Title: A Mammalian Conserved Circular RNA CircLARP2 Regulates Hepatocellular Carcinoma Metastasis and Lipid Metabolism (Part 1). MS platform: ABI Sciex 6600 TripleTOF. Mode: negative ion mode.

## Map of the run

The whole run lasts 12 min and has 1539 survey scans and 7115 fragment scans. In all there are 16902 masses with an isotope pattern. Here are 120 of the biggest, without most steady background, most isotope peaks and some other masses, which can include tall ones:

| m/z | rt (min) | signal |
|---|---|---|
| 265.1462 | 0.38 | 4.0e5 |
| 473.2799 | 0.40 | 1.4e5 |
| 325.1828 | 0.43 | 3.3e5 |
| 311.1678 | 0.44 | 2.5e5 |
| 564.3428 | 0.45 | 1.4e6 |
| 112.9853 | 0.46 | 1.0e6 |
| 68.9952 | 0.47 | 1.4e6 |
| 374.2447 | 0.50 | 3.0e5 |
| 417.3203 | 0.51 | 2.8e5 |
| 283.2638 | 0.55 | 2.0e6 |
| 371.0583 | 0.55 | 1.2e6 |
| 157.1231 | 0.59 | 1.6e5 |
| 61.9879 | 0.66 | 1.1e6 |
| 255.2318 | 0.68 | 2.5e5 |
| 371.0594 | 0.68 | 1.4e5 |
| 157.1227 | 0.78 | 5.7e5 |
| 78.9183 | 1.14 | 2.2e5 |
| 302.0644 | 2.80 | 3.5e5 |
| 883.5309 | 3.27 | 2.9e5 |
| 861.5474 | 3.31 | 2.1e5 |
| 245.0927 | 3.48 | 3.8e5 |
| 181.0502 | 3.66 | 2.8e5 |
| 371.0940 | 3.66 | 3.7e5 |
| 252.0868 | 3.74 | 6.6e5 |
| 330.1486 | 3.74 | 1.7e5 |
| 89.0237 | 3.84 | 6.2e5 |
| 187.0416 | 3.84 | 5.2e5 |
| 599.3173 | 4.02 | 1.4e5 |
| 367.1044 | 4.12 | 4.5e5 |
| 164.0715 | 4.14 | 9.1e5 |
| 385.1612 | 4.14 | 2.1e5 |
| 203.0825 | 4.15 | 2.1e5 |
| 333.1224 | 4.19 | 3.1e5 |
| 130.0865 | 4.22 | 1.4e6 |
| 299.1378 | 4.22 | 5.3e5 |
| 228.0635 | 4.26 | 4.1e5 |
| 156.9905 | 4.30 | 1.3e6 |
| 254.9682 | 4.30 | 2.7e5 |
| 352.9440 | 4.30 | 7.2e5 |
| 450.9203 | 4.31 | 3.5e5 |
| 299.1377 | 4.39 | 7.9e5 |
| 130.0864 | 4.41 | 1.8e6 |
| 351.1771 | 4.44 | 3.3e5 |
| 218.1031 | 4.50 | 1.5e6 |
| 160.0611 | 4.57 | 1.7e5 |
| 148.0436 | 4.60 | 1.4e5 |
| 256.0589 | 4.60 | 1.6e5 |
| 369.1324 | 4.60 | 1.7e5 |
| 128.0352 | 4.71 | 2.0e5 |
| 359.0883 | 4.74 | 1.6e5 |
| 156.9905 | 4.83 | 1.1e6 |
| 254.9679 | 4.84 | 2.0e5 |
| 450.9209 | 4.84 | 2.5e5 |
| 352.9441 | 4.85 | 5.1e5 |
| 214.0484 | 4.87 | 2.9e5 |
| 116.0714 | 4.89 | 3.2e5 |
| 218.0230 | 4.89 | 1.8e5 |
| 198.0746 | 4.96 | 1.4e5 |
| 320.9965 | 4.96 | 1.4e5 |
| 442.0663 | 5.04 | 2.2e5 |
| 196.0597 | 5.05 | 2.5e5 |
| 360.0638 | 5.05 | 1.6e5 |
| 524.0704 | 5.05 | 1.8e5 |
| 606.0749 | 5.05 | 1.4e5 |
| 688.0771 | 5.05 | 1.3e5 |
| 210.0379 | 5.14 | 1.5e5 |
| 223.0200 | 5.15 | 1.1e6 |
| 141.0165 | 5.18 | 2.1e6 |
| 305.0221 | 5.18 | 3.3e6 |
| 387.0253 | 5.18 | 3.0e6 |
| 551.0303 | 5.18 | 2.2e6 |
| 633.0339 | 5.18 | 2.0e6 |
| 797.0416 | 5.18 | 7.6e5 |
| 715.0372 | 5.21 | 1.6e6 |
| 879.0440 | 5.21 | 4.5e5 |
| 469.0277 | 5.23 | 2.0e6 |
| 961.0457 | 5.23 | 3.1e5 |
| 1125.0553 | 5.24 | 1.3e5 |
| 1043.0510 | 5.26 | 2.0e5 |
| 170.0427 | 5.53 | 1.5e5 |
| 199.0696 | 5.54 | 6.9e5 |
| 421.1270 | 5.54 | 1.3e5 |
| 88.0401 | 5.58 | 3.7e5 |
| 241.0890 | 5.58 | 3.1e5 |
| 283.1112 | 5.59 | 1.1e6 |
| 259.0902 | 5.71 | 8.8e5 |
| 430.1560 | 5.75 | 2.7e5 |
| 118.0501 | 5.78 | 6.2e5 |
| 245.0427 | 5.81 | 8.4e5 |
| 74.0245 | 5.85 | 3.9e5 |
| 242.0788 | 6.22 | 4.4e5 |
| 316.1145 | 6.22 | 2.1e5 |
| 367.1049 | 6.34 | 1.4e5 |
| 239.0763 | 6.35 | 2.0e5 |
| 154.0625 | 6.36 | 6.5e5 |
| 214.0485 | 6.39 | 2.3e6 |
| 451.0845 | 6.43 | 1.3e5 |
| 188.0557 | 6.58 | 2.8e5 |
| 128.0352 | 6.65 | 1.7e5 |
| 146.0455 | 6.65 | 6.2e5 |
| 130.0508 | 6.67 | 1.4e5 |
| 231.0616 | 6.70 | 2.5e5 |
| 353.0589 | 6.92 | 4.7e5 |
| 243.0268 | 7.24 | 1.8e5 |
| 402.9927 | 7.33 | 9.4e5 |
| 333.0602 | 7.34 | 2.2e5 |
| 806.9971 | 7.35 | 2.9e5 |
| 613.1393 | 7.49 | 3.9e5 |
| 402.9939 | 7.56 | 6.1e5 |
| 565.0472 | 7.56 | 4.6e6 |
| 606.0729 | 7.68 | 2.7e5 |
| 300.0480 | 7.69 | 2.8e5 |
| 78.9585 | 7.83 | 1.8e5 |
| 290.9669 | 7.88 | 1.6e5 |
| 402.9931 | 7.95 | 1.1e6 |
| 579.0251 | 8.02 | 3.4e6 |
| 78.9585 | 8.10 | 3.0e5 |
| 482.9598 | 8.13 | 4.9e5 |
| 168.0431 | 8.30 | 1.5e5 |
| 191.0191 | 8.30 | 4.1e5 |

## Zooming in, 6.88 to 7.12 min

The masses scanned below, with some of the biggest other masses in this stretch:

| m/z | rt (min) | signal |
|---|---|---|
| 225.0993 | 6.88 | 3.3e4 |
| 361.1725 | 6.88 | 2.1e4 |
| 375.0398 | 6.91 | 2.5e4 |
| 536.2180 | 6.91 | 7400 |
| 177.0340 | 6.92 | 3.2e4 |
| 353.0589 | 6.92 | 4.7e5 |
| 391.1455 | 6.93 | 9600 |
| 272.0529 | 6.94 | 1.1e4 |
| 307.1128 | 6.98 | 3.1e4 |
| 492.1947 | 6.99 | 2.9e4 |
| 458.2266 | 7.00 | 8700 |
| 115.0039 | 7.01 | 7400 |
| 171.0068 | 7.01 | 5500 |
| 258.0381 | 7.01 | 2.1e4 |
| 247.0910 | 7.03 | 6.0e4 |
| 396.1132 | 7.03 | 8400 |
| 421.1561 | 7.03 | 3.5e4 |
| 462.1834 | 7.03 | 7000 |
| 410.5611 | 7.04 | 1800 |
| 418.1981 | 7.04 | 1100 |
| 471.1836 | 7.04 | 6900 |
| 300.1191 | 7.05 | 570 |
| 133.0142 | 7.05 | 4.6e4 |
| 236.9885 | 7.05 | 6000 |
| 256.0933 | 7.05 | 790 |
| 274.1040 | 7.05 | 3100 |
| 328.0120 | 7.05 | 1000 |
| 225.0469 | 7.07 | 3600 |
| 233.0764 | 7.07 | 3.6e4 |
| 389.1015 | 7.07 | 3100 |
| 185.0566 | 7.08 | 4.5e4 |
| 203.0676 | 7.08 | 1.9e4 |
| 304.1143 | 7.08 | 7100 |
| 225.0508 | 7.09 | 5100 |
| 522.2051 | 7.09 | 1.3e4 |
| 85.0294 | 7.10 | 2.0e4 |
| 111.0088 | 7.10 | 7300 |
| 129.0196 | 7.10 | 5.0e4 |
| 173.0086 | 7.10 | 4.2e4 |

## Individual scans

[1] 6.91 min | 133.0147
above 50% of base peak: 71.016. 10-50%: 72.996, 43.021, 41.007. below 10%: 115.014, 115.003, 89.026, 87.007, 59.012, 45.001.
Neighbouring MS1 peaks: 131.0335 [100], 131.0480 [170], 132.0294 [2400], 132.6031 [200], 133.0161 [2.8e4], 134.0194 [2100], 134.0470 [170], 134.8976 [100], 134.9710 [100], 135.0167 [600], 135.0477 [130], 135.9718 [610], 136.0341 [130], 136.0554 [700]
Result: The ion is C4H5O5-. A better scan would help confirm this. Some main peaks are unassigned, so the spectrum may be mixed.

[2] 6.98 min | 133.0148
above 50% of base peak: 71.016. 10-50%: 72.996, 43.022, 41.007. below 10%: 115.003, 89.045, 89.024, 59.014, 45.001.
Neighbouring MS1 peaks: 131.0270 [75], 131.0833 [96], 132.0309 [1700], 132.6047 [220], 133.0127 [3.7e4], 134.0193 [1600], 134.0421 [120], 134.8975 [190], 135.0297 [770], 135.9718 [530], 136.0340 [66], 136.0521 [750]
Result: The ion is C4H5O5-. A better scan would help confirm this. Some main peaks are unassigned, so the spectrum may be mixed.

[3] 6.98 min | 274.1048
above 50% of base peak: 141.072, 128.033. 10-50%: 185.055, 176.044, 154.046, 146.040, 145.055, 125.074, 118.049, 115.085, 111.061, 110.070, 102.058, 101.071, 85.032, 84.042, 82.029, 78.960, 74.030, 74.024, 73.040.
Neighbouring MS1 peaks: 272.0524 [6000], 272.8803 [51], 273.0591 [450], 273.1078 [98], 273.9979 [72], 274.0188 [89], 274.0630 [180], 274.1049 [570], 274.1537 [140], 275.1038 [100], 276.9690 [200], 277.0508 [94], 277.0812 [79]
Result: Ion C10H16N3O6-, likely [M-H]- of C10H17N3O6; structure open. The spectrum may be mixed.

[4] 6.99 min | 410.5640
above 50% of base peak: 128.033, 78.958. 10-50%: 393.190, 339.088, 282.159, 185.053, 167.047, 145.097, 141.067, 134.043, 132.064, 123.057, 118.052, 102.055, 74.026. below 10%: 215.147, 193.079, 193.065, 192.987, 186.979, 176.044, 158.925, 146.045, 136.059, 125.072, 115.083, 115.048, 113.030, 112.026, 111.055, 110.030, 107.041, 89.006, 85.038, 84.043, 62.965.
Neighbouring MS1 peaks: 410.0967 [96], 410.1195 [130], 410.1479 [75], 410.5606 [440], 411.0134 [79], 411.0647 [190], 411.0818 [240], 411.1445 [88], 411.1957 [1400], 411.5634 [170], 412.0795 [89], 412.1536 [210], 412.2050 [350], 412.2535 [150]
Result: Small ions: 145.097 C6H13N2O2-, 102.055 C4H8NO2-, 74.026 C2H4NO2-. Formula: undetermined. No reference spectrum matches. The spectrum may be mixed.

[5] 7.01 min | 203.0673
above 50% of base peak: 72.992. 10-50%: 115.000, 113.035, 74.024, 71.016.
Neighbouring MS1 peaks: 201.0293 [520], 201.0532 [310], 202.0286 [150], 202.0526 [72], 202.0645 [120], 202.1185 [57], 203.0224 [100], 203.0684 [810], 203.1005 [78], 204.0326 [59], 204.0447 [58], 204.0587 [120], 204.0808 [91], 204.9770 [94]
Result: The ion is C7H11N2O5-. Another ion of the same compound would help confirm this. Estimated probability 0.95.
Fragment ions: m/z 72.992 C2HO3-; m/z 74.024 C2H4NO2-; m/z 113.035 C4H5N2O2-

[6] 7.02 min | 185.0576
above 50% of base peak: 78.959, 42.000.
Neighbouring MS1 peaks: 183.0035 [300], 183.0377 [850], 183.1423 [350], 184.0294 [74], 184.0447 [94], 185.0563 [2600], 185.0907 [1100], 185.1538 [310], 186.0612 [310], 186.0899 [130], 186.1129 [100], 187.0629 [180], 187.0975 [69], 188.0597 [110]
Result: The ion is C7H9N2O4-. A better scan would help confirm this. Estimated probability 0.98.
Fragment ions: m/z 42.000 CNO-

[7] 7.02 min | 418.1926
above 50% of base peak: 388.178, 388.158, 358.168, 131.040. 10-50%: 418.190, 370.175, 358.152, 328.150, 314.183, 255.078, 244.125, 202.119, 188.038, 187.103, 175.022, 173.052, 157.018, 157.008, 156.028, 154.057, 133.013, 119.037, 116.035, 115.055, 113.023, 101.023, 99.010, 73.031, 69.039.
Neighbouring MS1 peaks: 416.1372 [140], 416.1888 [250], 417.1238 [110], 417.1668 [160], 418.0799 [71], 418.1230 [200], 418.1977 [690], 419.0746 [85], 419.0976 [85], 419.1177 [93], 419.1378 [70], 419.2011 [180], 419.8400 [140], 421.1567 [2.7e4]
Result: Small ions: 116.035 C4H6NO3-, 99.010 C4H3O3-, 73.031 C3H5O2-. Formula: undetermined. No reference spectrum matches.

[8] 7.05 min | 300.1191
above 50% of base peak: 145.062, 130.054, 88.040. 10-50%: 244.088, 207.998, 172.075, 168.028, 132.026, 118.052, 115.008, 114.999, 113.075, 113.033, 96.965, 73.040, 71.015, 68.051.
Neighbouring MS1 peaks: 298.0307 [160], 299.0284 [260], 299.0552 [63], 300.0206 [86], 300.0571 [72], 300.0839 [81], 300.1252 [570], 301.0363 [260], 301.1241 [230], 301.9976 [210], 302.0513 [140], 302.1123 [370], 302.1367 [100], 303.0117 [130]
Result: Small ions: 88.040 C3H6NO2-, 73.040 C2H5N2O-, 71.015 C3H3O2-, 68.051 C4H6N-. Formula: undetermined. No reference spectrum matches.

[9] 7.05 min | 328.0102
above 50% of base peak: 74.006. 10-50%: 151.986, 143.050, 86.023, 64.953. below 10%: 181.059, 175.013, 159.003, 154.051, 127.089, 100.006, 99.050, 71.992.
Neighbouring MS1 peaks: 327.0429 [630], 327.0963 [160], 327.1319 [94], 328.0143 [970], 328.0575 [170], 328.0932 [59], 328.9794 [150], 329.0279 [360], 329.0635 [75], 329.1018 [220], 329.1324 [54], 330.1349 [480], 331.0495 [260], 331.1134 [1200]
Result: Small ions: 127.089 C6H11N2O-. Formula candidates: C11H11ClN5OS2-, score 0.22. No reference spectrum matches.

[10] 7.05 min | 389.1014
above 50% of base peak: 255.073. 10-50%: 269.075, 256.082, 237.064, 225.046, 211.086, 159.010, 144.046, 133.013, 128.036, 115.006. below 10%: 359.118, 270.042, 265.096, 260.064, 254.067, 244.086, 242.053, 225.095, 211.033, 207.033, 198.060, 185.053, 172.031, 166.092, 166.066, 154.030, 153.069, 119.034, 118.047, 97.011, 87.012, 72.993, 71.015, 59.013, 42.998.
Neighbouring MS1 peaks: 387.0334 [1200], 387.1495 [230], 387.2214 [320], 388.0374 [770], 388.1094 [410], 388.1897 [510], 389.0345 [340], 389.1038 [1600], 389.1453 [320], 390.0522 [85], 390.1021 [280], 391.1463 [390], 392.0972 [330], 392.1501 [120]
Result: Small ions: 72.993 C2HO3-, 71.015 C3H3O2-, 59.013 C2H3O2-. Formula: undetermined. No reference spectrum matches.

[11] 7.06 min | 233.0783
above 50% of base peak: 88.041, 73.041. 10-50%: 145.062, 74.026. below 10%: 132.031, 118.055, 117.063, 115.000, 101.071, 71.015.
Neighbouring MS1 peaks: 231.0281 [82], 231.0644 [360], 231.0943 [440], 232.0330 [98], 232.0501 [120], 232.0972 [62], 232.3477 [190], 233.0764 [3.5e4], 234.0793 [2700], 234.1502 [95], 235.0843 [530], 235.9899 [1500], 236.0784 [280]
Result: [M-H]- of C8H14N2O6; a weak lead is Thr-Asp, CC(O)C(N)C(=O)NC(CC(=O)O)C(=O)O or something close to it. Estimated probability 0.52. Likely class: Carboxylic acids and derivatives.
Fragment ions: m/z 71.015 C3H3O2-; m/z 73.041 C2H5N2O-; m/z 74.026 C2H4NO2-; m/z 88.041 C3H6NO2-; m/z 101.071 C4H9N2O-; m/z 145.062 C5H9N2O3-

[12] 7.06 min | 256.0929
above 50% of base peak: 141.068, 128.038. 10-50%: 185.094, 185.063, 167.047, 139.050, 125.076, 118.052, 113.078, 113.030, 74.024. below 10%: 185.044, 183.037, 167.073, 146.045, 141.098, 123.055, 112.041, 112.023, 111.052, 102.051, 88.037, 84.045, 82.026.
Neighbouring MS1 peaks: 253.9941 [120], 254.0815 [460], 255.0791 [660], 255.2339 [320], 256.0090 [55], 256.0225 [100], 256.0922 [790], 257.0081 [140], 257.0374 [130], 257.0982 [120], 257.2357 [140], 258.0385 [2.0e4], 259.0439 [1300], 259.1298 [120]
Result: Ion formula probably C10H14N3O5-. Another ion of the same compound would help confirm this. Estimated probability 0.82.
Fragment ions: m/z 74.024 C2H4NO2-; m/z 84.045 C4H6NO-; m/z 112.041 C5H6NO2-; m/z 118.052 C4H8NO3-; m/z 123.055 C6H7N2O-; m/z 146.045 C5H8NO4-; m/z 167.047 C7H7N2O3-; m/z 185.094 C8H13N2O3-

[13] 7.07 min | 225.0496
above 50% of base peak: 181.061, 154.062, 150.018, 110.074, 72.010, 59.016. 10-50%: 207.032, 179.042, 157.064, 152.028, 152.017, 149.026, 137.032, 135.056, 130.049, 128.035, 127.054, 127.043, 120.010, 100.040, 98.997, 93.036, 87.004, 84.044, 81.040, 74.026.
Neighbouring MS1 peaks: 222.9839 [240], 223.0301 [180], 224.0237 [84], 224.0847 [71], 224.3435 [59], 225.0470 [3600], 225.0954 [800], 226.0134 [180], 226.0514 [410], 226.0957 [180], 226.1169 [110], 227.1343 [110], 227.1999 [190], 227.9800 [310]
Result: The ion is C7H10N2NaO5-. Another ion of the same compound would help confirm this. Estimated probability 0.97.
Fragment ions: m/z 72.010 C2H2NO2-; m/z 74.026 C2H4NO2-; m/z 84.044 C2H7NNaO-; m/z 93.036 C6H5O-; m/z 100.040 C4H6NO2-; m/z 128.035 C5H6NO3-; m/z 137.032 C4H6N2NaO2-; m/z 150.018 C5H5NNaO3-; m/z 181.061 C6H10N2NaO3-

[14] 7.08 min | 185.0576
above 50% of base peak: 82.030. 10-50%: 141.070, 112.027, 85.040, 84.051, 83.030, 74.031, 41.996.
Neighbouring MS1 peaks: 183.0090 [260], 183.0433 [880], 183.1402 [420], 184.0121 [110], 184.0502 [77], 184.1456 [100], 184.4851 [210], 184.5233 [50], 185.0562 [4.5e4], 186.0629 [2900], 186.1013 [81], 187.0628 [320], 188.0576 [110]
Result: [M-H-H2O]- of C7H12N2O5; a weak lead is NC(CCC(=O)O)C(=O)NCC(=O)O or something close to it. Estimated probability 0.51. Likely class: Carboxylic acids and derivatives. Another ion of the same compound would help confirm this.
Fragment ions: m/z 82.030 C4H4NO-; m/z 85.040 C3H5N2O-

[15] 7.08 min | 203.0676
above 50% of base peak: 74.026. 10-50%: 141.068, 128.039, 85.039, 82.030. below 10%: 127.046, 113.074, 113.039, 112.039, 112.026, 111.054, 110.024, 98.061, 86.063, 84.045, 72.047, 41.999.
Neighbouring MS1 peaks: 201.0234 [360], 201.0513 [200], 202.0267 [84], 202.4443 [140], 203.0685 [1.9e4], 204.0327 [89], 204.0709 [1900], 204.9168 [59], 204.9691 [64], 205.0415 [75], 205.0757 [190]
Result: [M-H]- of C7H12N2O5; a weak lead is NC(CCC(=O)O)C(=O)NCC(=O)O or something close to it. Estimated probability 0.63.
Fragment ions: m/z 41.999 CNO-; m/z 74.026 C2H4NO2-; m/z 82.030 C4H4NO-; m/z 84.045 C4H6NO-; m/z 112.026 CH6NO5-

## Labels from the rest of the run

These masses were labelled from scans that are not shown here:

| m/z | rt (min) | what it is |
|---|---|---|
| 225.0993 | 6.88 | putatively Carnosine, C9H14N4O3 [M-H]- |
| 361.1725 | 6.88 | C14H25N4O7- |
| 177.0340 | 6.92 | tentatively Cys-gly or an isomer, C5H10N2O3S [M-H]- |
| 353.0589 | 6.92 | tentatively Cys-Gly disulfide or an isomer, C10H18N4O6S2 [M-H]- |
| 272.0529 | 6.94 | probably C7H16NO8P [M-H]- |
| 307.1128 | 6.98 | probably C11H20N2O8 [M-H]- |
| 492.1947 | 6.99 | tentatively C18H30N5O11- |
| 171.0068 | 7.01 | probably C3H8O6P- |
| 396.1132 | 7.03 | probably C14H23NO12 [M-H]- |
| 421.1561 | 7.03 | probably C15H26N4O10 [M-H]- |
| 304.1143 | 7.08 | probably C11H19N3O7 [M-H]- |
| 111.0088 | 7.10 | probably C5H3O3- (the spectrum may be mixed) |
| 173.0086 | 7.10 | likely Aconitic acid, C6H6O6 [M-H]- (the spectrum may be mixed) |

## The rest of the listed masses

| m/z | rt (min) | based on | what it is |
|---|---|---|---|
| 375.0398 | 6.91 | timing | probably [M+Na-2H]- of the molecule that gives 353.0589 (tentatively Cys-Gly disulfide or an isomer) |
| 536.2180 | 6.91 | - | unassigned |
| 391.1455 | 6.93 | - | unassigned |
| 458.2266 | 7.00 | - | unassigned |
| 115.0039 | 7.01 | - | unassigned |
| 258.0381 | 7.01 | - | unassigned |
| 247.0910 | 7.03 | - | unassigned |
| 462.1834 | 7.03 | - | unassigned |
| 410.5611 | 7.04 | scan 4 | unassigned |
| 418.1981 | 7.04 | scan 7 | unassigned |
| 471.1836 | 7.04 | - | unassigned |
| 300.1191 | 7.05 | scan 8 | unassigned |
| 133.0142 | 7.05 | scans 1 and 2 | probably C4H5O5- (the spectrum may be mixed) |
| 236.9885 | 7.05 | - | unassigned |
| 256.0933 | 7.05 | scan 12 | tentatively C10H14N3O5- |
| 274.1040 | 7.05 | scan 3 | probably C10H17N3O6 [M-H]- (the spectrum may be mixed) |
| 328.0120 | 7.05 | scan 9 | unassigned |
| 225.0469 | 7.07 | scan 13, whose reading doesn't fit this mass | unassigned |
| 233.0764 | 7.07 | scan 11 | tentatively Thr-Asp or an isomer, C8H14N2O6 [M-H]- |
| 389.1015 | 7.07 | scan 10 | unassigned |
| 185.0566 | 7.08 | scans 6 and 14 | tentatively NC(CCC(=O)O)C(=O)NCC(=O)O or an isomer, C7H12N2O5 [M-H-H2O]- |
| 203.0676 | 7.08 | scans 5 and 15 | tentatively NC(CCC(=O)O)C(=O)NCC(=O)O or an isomer, C7H12N2O5 [M-H]- |
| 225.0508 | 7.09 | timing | probably [M+Na-2H]- of the molecule that gives 203.0676 (tentatively NC(CCC(=O)O)C(=O)NCC(=O)O or an isomer) |
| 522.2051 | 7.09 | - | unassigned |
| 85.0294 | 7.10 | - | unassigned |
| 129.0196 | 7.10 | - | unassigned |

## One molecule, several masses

- At 6.92 min, 2 masses probably come from one molecule, tentatively Cys-Gly disulfide or an isomer (C10H18N4O6S2): 353.0589 [M-H]- and 375.0398 [M+Na-2H]-.
- At 7.08 min, 2 masses probably come from one molecule, tentatively NC(CCC(=O)O)C(=O)NCC(=O)O or an isomer (C7H12N2O5): 203.0676 [M-H]- and 225.0508 [M+Na-2H]-.